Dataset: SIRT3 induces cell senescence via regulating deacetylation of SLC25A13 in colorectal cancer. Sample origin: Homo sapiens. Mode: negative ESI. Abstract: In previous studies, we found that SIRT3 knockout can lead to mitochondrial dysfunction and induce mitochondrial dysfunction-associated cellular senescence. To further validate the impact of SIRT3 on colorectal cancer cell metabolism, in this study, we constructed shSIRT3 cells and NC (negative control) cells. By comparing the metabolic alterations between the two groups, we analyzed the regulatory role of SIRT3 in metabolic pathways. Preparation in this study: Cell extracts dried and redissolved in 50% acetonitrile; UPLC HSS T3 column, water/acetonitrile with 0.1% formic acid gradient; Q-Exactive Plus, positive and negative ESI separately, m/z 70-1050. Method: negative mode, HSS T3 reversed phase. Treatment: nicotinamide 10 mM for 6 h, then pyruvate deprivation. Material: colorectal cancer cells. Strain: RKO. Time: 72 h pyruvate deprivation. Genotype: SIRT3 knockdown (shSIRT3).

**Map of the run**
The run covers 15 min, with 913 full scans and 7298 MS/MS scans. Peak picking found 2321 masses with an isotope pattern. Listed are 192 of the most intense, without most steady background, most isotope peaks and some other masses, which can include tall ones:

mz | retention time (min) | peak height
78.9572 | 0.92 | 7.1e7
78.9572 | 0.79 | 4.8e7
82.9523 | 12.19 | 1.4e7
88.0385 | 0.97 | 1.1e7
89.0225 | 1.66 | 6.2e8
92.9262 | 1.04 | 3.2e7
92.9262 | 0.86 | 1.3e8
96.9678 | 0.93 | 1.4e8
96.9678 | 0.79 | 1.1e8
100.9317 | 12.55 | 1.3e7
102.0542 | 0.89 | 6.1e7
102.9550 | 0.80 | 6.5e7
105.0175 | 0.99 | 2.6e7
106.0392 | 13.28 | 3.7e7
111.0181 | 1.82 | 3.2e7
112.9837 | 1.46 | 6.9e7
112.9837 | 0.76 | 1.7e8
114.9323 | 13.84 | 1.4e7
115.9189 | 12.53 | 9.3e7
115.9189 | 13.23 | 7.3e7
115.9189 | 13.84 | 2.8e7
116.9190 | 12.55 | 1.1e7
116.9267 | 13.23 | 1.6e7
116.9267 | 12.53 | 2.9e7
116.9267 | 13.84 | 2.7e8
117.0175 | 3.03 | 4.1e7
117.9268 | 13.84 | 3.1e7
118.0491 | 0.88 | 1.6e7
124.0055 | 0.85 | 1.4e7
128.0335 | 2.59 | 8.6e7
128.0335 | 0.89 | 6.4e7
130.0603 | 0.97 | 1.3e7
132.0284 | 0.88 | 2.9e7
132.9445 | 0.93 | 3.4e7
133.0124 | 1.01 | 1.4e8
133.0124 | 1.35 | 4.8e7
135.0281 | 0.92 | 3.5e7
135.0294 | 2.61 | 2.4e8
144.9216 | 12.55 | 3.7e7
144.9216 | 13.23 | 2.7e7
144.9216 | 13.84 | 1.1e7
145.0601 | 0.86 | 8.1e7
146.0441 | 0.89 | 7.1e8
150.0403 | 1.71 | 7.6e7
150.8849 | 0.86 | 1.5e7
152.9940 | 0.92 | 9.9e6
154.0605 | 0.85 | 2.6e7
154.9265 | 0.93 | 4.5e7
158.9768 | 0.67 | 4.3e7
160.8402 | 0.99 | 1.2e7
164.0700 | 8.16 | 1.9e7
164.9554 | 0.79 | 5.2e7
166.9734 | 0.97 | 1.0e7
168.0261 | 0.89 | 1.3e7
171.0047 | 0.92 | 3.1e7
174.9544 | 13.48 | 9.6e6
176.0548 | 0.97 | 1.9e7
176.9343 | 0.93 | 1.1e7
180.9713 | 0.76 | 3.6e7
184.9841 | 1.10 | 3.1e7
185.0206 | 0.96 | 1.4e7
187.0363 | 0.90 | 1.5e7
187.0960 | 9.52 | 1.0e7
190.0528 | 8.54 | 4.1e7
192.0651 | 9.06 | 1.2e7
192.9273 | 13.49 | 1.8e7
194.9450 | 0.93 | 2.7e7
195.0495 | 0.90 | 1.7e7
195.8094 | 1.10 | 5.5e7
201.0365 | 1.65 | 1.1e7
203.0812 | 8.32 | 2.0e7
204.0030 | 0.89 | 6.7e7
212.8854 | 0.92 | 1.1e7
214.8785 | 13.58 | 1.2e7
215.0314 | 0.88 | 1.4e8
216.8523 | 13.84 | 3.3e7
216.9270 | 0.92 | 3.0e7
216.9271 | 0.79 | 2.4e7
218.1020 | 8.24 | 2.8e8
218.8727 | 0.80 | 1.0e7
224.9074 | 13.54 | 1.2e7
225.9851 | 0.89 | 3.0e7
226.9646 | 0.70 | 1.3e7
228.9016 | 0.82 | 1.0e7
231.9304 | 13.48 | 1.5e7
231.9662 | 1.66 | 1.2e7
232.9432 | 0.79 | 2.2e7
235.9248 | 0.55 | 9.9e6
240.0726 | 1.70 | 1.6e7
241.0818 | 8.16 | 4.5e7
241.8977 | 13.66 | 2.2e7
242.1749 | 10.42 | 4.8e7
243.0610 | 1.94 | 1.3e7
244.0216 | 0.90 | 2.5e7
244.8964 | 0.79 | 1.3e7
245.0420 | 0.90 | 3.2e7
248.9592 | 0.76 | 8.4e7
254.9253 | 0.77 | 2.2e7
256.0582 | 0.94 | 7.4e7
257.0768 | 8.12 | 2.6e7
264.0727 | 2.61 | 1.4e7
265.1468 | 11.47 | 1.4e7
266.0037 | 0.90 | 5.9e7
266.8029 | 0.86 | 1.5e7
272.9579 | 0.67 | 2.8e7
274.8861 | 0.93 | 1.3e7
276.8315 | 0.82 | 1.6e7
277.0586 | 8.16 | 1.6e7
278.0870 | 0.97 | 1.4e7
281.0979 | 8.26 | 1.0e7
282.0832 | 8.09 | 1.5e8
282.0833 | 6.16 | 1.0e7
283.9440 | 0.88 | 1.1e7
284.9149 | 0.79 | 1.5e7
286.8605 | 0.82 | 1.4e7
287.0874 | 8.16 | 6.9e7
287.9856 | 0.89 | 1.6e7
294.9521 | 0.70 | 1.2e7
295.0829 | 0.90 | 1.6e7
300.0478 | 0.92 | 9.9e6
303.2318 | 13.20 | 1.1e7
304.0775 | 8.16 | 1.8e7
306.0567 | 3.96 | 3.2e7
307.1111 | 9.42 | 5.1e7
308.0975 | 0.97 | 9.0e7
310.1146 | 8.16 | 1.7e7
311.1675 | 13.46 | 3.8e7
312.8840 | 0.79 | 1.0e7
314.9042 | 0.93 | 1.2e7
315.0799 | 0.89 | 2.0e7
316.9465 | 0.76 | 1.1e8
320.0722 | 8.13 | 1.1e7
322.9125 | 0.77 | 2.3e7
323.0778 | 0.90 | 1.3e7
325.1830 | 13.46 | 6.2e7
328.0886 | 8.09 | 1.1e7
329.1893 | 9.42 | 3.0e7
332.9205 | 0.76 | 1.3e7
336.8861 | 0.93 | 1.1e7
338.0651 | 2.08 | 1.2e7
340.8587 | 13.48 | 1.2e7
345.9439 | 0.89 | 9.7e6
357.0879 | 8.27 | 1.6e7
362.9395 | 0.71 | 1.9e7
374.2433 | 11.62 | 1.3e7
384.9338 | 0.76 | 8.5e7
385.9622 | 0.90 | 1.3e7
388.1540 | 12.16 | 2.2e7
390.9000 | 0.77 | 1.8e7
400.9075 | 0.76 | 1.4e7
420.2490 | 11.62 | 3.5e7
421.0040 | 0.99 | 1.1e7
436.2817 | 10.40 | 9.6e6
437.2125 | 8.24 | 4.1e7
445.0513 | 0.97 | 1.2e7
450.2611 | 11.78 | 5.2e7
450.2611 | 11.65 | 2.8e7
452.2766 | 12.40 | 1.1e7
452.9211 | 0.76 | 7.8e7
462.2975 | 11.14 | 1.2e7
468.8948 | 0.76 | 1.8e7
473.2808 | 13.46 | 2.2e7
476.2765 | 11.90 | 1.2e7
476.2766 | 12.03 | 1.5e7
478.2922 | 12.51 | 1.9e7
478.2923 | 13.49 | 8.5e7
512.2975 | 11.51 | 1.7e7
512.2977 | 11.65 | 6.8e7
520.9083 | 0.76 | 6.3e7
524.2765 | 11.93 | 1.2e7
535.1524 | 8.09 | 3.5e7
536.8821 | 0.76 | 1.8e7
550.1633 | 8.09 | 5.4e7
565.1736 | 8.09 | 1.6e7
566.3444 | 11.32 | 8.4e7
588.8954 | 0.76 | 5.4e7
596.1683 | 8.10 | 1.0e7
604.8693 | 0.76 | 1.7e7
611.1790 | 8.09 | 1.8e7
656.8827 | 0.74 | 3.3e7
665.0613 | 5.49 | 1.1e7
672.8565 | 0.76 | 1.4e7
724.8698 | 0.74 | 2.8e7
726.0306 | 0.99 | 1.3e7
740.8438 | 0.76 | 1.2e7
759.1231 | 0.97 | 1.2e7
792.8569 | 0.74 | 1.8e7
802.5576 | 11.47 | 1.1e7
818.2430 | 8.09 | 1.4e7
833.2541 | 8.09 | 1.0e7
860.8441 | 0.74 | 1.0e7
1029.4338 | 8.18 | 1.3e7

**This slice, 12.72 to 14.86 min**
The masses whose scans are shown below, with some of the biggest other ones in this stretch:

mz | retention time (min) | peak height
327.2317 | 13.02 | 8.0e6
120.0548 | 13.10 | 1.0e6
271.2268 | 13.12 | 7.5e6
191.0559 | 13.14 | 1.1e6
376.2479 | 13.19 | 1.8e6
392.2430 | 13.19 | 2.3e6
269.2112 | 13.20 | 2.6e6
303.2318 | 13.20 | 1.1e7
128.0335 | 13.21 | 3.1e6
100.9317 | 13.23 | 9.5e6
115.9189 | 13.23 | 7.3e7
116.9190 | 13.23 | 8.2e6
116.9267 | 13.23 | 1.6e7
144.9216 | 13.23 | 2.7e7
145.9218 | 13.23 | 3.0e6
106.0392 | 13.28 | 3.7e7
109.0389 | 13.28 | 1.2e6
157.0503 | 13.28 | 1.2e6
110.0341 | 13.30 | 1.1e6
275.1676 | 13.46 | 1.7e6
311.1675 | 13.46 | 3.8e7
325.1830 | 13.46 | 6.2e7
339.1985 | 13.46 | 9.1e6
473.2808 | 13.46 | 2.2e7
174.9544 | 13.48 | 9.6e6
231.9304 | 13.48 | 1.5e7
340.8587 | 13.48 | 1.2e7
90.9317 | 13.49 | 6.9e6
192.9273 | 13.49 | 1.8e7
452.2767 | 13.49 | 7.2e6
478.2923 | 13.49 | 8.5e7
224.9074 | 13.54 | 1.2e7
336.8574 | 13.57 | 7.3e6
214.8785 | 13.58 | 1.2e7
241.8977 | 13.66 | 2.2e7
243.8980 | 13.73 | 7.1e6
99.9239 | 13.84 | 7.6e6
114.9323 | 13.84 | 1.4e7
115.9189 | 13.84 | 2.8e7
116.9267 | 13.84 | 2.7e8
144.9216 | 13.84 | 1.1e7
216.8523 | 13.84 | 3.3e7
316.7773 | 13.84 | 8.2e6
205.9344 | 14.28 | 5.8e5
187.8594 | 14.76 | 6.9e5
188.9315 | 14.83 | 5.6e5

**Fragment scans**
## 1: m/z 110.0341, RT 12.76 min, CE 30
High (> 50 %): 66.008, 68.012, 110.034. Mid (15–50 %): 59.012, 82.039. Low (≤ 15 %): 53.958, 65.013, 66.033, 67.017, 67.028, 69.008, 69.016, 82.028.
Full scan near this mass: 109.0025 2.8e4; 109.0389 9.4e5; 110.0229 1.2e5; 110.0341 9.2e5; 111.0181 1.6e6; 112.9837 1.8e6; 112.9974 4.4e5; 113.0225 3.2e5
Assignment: Mass differences fit CO to 82.039, CH3NO to 65.013. No confident formula. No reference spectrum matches.

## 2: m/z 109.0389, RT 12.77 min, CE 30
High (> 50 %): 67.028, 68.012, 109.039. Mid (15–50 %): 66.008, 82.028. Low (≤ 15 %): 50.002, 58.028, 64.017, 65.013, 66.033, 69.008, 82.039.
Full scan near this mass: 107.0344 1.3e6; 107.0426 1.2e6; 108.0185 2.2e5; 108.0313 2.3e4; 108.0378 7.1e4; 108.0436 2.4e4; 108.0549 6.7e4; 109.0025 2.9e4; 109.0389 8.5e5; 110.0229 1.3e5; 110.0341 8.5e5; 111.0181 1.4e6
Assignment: Mass differences fit HCN to 82.028, C2H2O to 67.028. No confident formula. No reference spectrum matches.

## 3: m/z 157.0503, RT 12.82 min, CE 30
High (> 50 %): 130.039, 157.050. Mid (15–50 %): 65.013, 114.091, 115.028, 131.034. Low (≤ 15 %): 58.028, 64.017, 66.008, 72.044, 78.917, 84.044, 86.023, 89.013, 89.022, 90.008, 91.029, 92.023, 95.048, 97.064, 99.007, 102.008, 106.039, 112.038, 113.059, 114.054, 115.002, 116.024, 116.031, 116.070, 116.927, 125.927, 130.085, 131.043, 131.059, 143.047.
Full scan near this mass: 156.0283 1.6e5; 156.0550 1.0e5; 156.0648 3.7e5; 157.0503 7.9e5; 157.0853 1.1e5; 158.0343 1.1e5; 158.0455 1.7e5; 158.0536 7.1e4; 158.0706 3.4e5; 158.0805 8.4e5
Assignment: Ion formula probably C7H9O4-. This spectrum alone may not be enough to confirm it. Some main peaks are unassigned, so the spectrum may be mixed.

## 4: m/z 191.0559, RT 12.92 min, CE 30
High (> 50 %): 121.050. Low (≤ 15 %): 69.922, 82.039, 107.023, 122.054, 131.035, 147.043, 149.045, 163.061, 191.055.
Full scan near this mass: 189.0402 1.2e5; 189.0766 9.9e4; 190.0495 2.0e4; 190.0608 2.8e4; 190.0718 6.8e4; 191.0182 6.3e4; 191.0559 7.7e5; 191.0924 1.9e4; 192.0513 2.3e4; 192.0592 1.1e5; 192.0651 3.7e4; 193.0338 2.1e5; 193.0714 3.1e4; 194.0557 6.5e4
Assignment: Ion formula probably C7H11O6-. This ion alone may not settle the call.
Annotated peaks:
- 121.050 C4H9O4- (C3H2O2 lost)
- 131.035 C5H7O4- (C2H4O2 lost)
- 163.061 C6H11O5- (CO lost)
- 191.055 C7H11O6- precursor

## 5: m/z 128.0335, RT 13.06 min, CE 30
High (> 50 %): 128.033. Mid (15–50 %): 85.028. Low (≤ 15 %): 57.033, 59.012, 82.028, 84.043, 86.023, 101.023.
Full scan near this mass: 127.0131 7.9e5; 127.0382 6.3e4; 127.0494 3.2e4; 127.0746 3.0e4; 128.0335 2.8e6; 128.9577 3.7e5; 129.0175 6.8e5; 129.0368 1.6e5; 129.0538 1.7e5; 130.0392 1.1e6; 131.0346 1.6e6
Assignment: Mass differences fit HCN to 101.023, HNCO to 85.028, CH2O2 to 82.028. No confident formula. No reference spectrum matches.

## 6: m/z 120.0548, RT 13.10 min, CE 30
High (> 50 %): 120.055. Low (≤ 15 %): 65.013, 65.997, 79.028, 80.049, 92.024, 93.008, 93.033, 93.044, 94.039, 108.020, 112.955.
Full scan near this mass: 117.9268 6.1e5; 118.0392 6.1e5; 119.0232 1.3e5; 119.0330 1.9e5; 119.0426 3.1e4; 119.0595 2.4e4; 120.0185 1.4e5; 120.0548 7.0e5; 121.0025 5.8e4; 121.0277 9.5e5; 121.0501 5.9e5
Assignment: Mass differences fit HCN to 93.044, C2H4 to 92.024. No confident formula. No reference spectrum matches.

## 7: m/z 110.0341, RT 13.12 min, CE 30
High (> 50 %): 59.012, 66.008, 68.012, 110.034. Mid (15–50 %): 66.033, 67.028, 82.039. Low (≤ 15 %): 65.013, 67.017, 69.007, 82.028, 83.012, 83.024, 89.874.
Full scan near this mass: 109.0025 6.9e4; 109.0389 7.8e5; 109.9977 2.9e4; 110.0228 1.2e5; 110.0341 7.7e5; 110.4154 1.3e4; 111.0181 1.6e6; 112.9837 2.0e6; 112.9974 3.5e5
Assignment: Mass differences fit CO to 82.039, HNCO to 67.028, CH3NO to 65.013. No confident formula. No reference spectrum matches.

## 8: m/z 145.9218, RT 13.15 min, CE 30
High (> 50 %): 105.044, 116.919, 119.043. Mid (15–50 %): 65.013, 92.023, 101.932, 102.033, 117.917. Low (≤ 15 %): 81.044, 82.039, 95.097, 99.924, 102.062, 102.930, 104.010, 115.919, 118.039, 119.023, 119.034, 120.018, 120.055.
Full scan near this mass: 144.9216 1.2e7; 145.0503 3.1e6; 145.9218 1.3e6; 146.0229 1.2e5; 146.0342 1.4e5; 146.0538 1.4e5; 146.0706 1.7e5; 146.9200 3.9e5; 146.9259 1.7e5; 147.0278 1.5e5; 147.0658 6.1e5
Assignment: Mass differences fit CO2 to 101.932. No confident formula. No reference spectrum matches.

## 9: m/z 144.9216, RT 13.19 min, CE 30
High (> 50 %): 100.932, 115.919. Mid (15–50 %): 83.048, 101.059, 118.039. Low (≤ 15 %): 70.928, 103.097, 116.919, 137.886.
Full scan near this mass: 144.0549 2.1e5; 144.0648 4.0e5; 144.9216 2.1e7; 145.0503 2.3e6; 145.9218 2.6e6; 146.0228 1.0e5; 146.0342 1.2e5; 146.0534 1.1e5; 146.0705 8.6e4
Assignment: Likely inorganic or metal-containing ion.

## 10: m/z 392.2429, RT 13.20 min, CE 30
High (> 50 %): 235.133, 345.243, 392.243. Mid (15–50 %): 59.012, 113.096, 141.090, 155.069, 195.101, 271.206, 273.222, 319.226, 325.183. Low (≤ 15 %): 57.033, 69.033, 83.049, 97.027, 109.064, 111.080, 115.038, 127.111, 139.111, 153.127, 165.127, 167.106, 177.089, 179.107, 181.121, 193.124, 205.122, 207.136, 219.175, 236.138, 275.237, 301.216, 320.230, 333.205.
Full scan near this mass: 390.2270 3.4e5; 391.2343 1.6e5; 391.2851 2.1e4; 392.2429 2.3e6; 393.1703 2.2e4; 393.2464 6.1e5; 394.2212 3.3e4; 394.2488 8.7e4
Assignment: Ion formula probably C22H34NO5-.

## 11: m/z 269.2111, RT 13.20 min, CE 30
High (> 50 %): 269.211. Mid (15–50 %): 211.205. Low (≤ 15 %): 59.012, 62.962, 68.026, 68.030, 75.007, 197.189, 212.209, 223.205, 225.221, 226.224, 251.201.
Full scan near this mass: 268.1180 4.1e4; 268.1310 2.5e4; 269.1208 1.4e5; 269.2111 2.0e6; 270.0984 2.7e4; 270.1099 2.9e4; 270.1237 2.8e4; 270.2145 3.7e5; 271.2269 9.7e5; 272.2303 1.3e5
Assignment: [M-H]- of C16H30O3; a weak lead is 3-tridecyloxirane-2-carboxylic acid, CCCCCCCCCCCCCC1OC1C(=O)O or something close to it.
Annotated peaks:
- 211.205 C14H27O- (C2H2O2 lost)
- 225.221 C15H29O- (CO2 lost)
- 269.211 C16H29O3- precursor

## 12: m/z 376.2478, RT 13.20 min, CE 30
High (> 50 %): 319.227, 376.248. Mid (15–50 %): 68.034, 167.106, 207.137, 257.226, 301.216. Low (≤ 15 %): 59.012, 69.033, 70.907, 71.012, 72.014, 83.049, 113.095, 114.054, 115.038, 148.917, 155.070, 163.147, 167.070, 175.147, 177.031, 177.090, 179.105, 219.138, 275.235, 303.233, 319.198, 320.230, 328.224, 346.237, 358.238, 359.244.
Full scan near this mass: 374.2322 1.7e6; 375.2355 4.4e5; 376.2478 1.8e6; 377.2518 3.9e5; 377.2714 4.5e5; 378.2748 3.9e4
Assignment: Ion formula probably C22H34NO4-.
Annotated peaks:
- 155.070 C8H11O3-
- 167.106 C10H15O2-
- 175.147 C13H19-
- 207.137 C13H19O2-
- 219.138 C14H19O2-
- 257.226 C19H29-
- 301.216 C20H29O2- (C2H5NO2 lost)
- 319.227 C20H31O3- (C2H3NO lost)
- 376.248 C22H34NO4- precursor

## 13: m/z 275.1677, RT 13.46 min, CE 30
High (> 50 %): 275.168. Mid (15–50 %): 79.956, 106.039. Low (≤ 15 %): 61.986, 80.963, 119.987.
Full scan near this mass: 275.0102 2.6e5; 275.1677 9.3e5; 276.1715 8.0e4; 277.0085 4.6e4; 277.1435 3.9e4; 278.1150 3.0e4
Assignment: Ion formula C14H27O3S-; adduct and structure open. This ion alone may not settle the call.

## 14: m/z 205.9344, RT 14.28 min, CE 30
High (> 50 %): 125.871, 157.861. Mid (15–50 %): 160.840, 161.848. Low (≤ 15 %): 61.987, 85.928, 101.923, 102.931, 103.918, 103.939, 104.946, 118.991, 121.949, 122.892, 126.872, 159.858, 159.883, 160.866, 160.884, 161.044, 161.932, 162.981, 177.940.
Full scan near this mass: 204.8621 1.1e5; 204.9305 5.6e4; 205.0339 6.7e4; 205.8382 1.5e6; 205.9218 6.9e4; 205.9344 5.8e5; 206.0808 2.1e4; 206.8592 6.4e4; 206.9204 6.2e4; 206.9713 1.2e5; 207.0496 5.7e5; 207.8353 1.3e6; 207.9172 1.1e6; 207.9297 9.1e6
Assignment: Likely inorganic or metal-containing ion. The spectrum may be mixed.

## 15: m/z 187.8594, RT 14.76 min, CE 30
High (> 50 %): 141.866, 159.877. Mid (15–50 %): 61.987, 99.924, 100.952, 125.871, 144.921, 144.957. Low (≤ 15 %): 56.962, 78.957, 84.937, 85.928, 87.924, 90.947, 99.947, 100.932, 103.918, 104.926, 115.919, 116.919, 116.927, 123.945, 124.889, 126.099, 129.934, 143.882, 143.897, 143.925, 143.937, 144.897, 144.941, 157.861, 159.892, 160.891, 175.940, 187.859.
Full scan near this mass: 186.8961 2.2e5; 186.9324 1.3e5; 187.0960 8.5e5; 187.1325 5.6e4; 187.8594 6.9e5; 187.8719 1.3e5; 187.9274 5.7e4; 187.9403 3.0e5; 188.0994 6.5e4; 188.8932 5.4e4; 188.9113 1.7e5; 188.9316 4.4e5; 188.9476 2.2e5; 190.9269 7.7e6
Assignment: Likely inorganic or metal-containing ion. The spectrum may be mixed.

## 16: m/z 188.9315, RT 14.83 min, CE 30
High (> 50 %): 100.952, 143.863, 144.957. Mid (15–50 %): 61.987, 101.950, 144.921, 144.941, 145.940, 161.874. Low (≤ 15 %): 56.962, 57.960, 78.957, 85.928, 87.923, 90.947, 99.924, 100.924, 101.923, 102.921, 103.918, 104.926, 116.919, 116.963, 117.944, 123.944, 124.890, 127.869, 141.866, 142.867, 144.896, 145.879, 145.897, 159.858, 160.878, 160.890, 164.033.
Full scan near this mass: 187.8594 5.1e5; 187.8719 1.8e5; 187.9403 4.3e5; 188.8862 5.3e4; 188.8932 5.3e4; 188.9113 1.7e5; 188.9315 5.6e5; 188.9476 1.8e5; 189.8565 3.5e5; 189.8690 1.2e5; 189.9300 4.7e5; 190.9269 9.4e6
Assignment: Likely inorganic or metal-containing ion. The spectrum may be mixed.

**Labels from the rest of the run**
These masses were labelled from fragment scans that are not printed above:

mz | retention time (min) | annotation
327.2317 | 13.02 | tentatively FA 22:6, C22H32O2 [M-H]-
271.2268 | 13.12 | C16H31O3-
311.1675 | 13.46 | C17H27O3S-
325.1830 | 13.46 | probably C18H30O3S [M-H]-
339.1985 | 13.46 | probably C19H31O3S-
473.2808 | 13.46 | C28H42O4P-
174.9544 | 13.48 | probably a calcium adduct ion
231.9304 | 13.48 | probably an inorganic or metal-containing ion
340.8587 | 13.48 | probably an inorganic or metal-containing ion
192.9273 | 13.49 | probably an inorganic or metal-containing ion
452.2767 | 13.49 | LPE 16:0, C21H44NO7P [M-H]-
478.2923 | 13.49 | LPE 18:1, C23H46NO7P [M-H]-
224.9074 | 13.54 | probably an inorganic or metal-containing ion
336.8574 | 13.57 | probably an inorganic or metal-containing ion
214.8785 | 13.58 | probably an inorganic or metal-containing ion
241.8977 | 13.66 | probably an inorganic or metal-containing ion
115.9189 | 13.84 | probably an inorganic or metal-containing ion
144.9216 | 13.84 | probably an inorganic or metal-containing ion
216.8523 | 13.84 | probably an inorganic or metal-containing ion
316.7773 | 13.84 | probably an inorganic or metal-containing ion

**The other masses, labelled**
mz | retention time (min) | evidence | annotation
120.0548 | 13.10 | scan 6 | no label
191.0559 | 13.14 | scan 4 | tentatively C7H11O6-
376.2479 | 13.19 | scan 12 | tentatively C22H34NO4-
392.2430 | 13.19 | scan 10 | tentatively C22H34NO5-
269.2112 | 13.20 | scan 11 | tentatively 3-tridecyloxirane-2-carboxylic acid or an isomer, C16H30O3 [M-H]-
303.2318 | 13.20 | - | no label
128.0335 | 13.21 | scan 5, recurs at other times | no label (perhaps background, or a peak's tail)
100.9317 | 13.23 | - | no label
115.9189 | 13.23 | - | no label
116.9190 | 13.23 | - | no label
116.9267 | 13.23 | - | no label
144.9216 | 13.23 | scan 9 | probably an inorganic or metal-containing ion
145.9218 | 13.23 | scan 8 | no label
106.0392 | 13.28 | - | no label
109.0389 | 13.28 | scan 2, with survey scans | probably an isotope peak of 106.0392
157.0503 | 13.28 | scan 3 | tentatively C7H9O4- (the spectrum may be mixed)
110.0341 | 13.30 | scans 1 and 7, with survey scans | probably an isotope peak of 107.0345
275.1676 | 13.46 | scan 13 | probably C14H27O3S-
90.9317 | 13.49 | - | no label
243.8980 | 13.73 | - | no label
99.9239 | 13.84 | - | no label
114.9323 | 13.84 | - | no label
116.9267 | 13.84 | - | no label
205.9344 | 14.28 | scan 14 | probably an inorganic or metal-containing ion
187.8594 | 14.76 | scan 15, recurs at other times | probably an inorganic or metal-containing ion (perhaps background, or a peak's tail)
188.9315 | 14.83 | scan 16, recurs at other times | probably an inorganic or metal-containing ion (perhaps background, or a peak's tail)